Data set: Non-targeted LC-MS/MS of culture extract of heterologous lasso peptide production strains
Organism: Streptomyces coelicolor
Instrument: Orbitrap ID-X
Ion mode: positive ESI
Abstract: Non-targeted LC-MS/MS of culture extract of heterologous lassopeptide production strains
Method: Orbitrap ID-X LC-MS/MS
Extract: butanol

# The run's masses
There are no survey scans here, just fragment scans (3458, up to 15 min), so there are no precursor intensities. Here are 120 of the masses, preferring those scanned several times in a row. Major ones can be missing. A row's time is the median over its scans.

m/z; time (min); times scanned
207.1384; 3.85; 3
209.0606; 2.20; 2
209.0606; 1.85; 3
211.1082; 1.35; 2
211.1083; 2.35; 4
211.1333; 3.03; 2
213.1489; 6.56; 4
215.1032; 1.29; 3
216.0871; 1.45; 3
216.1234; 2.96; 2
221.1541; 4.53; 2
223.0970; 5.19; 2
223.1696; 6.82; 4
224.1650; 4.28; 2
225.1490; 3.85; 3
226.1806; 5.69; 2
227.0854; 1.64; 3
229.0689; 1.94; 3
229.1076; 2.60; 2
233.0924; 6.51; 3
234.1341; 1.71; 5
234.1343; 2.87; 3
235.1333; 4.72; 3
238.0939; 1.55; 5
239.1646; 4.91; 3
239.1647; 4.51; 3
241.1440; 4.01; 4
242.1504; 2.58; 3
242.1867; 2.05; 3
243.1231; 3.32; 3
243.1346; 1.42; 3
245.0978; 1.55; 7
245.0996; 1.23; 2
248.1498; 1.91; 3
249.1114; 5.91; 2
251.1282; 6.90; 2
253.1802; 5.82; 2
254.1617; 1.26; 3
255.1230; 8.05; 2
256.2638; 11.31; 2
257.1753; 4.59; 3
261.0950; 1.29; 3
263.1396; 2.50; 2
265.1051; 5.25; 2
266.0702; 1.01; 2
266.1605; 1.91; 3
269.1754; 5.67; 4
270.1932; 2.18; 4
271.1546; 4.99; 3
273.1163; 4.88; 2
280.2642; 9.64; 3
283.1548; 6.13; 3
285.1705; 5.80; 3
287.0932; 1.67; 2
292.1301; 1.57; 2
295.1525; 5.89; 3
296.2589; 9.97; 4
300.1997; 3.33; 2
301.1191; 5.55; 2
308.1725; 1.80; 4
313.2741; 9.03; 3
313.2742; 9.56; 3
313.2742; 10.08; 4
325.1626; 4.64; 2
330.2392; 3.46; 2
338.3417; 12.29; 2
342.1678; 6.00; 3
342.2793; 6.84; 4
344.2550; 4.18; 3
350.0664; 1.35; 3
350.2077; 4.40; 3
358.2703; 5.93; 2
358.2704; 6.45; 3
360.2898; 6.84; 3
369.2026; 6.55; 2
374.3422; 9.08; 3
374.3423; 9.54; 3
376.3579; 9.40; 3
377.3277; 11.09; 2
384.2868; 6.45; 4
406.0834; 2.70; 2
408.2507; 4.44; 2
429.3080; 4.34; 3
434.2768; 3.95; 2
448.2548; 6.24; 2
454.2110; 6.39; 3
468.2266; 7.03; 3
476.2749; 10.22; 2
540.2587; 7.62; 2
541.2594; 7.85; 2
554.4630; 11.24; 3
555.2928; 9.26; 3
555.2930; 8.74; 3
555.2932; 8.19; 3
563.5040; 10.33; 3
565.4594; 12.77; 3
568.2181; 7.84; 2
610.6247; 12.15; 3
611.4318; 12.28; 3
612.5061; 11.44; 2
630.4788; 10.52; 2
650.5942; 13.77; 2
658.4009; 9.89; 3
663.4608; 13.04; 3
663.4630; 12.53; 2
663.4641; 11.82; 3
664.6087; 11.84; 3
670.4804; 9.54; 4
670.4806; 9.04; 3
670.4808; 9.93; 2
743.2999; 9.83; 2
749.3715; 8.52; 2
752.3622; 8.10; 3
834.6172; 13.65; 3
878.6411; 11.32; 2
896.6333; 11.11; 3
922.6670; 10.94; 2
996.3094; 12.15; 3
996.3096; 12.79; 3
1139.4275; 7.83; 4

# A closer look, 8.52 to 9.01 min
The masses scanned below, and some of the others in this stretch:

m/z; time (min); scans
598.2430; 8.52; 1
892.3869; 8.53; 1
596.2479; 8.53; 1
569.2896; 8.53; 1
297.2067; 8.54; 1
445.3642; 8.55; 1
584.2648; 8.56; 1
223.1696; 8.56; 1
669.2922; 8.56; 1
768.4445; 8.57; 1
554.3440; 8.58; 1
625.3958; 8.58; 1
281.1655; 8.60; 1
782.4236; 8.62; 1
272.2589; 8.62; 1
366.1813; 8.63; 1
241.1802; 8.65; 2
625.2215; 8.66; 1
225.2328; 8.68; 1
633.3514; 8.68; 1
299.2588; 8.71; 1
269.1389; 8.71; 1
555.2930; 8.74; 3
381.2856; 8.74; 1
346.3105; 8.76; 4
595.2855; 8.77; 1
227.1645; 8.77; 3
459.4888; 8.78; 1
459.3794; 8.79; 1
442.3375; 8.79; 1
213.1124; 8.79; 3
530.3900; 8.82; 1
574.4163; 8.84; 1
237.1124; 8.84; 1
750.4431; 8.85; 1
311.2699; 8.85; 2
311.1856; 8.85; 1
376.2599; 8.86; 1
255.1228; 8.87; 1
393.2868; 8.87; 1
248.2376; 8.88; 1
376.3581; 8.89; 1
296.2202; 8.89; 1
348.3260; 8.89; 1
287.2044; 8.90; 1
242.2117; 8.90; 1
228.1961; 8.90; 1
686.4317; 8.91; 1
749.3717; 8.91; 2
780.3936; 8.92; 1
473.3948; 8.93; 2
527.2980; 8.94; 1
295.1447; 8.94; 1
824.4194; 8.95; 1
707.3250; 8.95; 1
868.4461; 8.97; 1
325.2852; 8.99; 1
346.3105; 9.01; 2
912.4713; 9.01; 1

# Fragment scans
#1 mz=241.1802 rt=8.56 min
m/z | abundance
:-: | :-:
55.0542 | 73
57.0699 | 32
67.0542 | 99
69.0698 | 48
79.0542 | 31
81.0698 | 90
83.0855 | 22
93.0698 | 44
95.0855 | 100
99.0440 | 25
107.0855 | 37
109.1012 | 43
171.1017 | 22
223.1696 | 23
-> C14H25O3+; most likely C14H24O3 as [M+H]+. No structure assigned.

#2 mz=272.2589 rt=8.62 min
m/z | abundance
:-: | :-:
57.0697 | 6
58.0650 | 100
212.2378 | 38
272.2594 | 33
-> Ion formula C16H34NO2+; adduct and structure open.
Structure candidates for C16H33NO2 [M+H]+, most likely first: 2-(Dodecyldimethylammonio)acetate, CCCCCCCCCCCC[N+](C)(C)CC(=O)[O-], p=0.11; methyl 2-[dodecyl(methyl)amino]acetate, CCCCCCCCCCCCN(C)CC(=O)OC, p=0.04; none of these, p=0.85

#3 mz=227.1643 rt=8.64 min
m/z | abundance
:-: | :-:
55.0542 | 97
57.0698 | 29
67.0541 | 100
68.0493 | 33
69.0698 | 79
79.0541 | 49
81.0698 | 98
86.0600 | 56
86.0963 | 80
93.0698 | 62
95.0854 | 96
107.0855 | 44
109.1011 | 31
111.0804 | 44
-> By mass alone: 95.0854 C7H11+, 81.0698 C6H9+, 69.0698 C5H9+, 67.0541 C5H7+, 55.0542 C4H7+.

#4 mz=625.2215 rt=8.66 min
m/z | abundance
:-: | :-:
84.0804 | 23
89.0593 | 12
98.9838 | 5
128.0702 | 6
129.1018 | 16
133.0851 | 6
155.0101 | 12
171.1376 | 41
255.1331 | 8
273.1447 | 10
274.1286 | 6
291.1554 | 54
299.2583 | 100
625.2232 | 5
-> By mass alone: 89.0593 C4H9O2+, 84.0804 C5H10N+. Often a marker: 84.0804 (lysine or pipecolate immonium); isomers are possible. Candidate ion formulas, none certain: C23H37N4O16+, score 0.23.

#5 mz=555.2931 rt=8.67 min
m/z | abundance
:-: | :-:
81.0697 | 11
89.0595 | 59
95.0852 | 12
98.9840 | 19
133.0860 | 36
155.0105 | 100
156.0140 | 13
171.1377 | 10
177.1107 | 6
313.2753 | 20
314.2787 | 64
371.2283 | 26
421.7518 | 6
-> Best ion formula, uncertain: C30H44NaO8+.

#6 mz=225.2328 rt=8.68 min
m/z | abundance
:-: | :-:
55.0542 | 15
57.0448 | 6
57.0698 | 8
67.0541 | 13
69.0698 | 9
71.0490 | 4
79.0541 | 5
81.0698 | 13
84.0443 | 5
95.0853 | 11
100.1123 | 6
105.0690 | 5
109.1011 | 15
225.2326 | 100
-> Best ion formula, uncertain: C14H29N2+.

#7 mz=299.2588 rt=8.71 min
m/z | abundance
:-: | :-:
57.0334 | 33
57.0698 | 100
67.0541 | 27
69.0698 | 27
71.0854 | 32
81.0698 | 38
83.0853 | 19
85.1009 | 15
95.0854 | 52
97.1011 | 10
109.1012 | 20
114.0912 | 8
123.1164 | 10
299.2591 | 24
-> Ion formula C18H35O3+; adduct and structure open. Class: Glycerolipids.

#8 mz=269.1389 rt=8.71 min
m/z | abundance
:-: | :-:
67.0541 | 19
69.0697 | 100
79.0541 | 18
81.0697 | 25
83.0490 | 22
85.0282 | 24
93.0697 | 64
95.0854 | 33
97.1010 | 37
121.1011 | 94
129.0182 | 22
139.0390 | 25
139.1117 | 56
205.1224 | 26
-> Ion formula C14H21O5+; adduct and structure open.

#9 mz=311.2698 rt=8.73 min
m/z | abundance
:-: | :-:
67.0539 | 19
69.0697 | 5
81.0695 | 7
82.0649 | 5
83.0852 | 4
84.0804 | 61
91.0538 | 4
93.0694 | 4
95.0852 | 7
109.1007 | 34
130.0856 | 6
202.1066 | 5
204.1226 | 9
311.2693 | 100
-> Ion formula C18H35N2O2+; adduct and structure open.
Structure candidates for C18H36N2O3 [M+H-H2O]+, most likely first: Lys-C12:0, CCCCCCCCCCCC(=O)NC(CCCCN)C(=O)O, p=0.20; Lauroyl Lysine, CCCCCCCCCCCC(=O)NCCCCC(N)C(=O)O, p=0.15; none of these, p=0.65

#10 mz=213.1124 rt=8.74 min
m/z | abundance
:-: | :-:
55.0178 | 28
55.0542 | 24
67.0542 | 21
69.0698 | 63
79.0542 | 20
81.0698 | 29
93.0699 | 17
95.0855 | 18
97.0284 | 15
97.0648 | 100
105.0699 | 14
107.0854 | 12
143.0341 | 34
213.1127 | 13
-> Ion formula C11H17O4+; adduct and structure open.

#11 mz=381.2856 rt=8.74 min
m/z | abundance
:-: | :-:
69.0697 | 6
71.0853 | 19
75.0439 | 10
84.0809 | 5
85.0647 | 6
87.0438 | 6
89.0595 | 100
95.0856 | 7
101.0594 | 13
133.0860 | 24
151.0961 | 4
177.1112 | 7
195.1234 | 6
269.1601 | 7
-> C19H41O7+; most likely C19H40O7 as [M+H]+. No structure assigned. Class: Glycerolipids.
Structure candidates for C19H40O7 [M+H]+, most likely first: CCCCC(CC)COCC(O)COCCOCCOCCOCCO (in silico), p=0.14; CCCCCCCCOCC(O)COCCOCCOCCOCCO (in silico), p=0.05; none of these, p=0.81

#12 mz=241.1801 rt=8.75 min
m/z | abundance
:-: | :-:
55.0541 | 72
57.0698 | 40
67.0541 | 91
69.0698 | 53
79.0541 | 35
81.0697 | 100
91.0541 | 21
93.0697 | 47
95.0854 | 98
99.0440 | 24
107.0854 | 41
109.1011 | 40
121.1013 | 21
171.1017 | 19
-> Ion formula C14H25O3+; adduct and structure open.

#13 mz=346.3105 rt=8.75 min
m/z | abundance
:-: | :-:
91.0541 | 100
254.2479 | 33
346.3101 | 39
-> C23H40NO+; most likely C23H40NO as [M]+. No structure assigned. Class: Benzene and substituted derivatives.
Structure candidates for C23H40NO [M]+, most likely first: CC(=O)CCCCCCCCCCCC[N+](C)(C)Cc1ccccc1, p=0.06; CCCCCCCCCCCC(=O)CC[N+](C)(C)Cc1ccccc1 (in silico), p=0.04; CCCCCCCCC(=O)CCCCC[N+](C)(C)Cc1ccccc1 (in silico), p=0.03; none of these, p=0.87

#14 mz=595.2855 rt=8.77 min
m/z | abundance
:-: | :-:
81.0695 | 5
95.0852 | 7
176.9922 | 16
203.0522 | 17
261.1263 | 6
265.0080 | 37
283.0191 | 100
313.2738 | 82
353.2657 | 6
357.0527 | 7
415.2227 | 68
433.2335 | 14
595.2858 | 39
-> Precursor loses C6H12O6 to 415.2227. Probably LPI 16:0, C25H49O12P, as [M+Na]+.

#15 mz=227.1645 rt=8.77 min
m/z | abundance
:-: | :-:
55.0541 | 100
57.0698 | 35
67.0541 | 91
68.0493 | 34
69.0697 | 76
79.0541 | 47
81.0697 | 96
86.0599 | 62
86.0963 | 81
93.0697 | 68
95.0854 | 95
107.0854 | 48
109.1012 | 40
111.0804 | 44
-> By mass alone: 95.0854 C7H11+, 81.0697 C6H9+, 69.0697 C5H9+, 67.0541 C5H7+, 55.0541 C4H7+.

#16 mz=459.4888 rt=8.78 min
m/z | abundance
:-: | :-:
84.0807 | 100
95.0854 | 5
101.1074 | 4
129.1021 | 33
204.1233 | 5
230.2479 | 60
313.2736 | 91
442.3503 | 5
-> Possibly a dimer of the ion at 230.2479. By mass alone: 129.1021 C6H13N2O+, 95.0854 C7H11+, 84.0807 C5H10N+. Often a marker: 84.0807 (lysine or pipecolate immonium); isomers are possible.

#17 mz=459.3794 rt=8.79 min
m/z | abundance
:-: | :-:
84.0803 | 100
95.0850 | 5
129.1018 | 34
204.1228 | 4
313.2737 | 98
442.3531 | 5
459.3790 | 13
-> Best ion formula, uncertain: C25H51N2O5+.

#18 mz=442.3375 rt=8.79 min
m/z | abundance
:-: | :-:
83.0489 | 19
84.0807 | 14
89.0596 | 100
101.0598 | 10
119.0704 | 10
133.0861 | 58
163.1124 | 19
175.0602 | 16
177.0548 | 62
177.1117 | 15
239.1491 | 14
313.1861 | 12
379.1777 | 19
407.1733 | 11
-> C21H48NO8+; most likely C21H44O8 as [M+NH4]+. No structure assigned. Class: Glycerolipids.
Structure candidates for C21H44O8 [M+NH4]+, most likely first: CCCCC(CC)COCC(O)COCCOCCOCCOCCOCCO (in silico), p=0.15; CCCCCCCCOCC(O)COCCOCCOCCOCCOCCO (in silico), p=0.04; none of these, p=0.81

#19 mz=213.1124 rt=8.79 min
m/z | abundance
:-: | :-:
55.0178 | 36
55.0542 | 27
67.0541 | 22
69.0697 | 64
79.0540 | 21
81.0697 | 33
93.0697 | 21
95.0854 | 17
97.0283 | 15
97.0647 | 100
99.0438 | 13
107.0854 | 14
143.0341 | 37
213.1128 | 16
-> Ion formula C11H17O4+; adduct and structure open.

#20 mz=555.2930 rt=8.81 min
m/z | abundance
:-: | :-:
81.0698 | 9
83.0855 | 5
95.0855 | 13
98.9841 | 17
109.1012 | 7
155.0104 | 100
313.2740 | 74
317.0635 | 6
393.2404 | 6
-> Probably LPI 16:0, C25H49O12P, as [M+H-H2O]+.

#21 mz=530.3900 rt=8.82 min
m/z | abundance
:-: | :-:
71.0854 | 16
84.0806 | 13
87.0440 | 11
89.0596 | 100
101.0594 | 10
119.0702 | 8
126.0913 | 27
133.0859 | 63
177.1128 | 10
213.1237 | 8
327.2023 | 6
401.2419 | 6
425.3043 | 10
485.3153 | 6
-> Ion formula C25H56NO10+; adduct and structure open. Class: Glycerolipids.

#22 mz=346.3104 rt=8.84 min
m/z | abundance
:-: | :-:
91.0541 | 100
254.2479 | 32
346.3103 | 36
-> C23H40NO+; most likely C23H40NO as [M]+. No structure assigned. Class: Benzene and substituted derivatives.
Structure candidates for C23H40NO [M]+, most likely first: CC(=O)CCCCCCCCCCCC[N+](C)(C)Cc1ccccc1, p=0.06; CCCCCCCCCCCC(=O)CC[N+](C)(C)Cc1ccccc1 (in silico), p=0.04; CCCCCCCCC(=O)CCCCC[N+](C)(C)Cc1ccccc1 (in silico), p=0.03; none of these, p=0.87

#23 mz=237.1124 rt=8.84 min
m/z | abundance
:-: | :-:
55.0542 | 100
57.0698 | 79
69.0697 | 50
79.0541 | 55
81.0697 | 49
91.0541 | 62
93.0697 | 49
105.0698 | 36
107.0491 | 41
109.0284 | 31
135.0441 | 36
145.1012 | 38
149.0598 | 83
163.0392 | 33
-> Precursor loses C5H8O4 to 105.0698, C6H10O4 to 91.0541. C13H17O4+; most likely C13H16O4 as [M+H]+. No structure assigned.

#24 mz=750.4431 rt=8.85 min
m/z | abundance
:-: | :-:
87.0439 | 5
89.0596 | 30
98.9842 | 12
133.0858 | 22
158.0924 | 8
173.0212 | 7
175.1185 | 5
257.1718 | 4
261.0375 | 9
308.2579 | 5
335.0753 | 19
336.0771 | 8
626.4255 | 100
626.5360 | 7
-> By mass alone: 158.0924 C6H12N3O2+, 133.0858 C6H13O3+, 89.0596 C4H9O2+, 87.0439 C4H7O2+. Often a marker: 133.0858 (polyethylene glycol unit), 89.0596 (polyethylene glycol unit); isomers are possible.

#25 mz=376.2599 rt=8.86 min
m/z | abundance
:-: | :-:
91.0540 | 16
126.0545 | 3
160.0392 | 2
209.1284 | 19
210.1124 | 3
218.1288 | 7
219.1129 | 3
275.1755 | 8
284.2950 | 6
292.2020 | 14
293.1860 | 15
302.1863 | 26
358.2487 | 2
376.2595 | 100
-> Ion formula C21H34N3O3+; adduct and structure open.

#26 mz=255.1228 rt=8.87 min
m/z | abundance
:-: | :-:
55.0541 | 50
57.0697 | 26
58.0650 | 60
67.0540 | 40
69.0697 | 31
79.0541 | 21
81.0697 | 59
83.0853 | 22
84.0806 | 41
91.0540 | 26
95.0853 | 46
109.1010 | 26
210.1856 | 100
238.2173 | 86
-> By mass alone: 95.0853 C7H11+, 84.0806 C5H10N+, 81.0697 C6H9+, 58.0650 C3H8N+, 55.0541 C4H7+. Often a marker: 84.0806 (lysine or pipecolate immonium); isomers are possible.

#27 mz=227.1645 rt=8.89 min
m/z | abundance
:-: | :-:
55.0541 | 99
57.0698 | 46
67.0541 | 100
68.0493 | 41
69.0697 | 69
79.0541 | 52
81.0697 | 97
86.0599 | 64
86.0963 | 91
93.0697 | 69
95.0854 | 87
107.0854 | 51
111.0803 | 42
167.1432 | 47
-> Precursor loses C2H4O2 to 167.1432. By mass alone: 95.0854 C7H11+, 81.0697 C6H9+, 69.0697 C5H9+, 67.0541 C5H7+, 55.0541 C4H7+.

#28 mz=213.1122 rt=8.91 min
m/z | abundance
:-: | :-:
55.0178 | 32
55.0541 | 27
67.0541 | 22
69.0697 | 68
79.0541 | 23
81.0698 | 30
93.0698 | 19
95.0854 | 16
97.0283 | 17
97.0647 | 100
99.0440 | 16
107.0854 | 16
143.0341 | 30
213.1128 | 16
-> Ion formula C11H17O4+; adduct and structure open.

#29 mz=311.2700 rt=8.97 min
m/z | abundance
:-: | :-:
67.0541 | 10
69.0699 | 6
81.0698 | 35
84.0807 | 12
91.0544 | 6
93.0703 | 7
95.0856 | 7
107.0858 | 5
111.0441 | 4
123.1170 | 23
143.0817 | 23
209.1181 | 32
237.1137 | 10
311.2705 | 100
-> Best ion formula, uncertain: C18H35N2O2+.
Structure candidates for C18H34N2O2 [M+H]+, most likely first: Jietacin A, C=C[N+]([O-])=NCCCCCCCC(=O)CCCCCC(C)C, p=0.14; none of these, p=0.86

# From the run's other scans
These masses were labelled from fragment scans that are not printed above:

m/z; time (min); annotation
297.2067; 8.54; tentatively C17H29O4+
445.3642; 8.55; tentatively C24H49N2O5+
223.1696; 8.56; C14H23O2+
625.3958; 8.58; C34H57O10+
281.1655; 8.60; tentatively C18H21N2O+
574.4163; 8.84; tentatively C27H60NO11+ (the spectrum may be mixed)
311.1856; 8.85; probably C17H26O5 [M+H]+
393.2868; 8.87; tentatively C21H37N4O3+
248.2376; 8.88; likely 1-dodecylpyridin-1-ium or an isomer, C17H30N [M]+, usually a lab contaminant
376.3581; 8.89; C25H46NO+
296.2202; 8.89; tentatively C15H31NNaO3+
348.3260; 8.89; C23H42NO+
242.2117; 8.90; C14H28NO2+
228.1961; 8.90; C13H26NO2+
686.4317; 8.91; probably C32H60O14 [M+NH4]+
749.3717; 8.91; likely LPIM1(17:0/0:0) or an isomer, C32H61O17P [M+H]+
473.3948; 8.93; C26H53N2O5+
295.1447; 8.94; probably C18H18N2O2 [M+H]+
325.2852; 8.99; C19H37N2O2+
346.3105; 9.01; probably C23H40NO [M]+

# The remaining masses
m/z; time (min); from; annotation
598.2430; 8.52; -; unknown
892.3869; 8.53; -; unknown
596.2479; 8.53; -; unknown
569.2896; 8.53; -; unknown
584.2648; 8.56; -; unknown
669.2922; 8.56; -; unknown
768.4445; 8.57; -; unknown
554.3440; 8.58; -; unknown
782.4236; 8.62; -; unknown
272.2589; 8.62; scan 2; C16H34NO2+
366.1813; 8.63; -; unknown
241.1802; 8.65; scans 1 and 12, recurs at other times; probably C14H24O3 [M+H]+ (perhaps background, or a peak's tail)
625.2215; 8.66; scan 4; unknown
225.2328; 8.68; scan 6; tentatively C14H29N2+
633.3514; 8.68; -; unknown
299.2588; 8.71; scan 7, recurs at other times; C18H35O3+ (perhaps background, or a peak's tail)
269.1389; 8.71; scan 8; C14H21O5+
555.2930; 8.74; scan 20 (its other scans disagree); likely LPI 16:0, C25H49O12P [M+H-H2O]+
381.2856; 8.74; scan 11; probably C19H40O7 [M+H]+
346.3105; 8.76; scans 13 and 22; probably C23H40NO [M]+
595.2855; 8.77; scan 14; likely LPI 16:0, C25H49O12P [M+Na]+
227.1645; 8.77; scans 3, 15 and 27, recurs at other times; unknown (perhaps background, or a peak's tail)
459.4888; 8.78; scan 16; unknown
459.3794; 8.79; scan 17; tentatively C25H51N2O5+
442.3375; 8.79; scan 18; probably C21H44O8 [M+NH4]+
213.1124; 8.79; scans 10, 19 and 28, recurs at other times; C11H17O4+ (perhaps background, or a peak's tail)
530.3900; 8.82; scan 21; C25H56NO10+
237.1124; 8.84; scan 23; probably C13H16O4 [M+H]+
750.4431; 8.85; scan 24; unknown
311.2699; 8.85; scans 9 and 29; C18H35N2O2+
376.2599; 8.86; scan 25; C21H34N3O3+
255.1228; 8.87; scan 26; unknown
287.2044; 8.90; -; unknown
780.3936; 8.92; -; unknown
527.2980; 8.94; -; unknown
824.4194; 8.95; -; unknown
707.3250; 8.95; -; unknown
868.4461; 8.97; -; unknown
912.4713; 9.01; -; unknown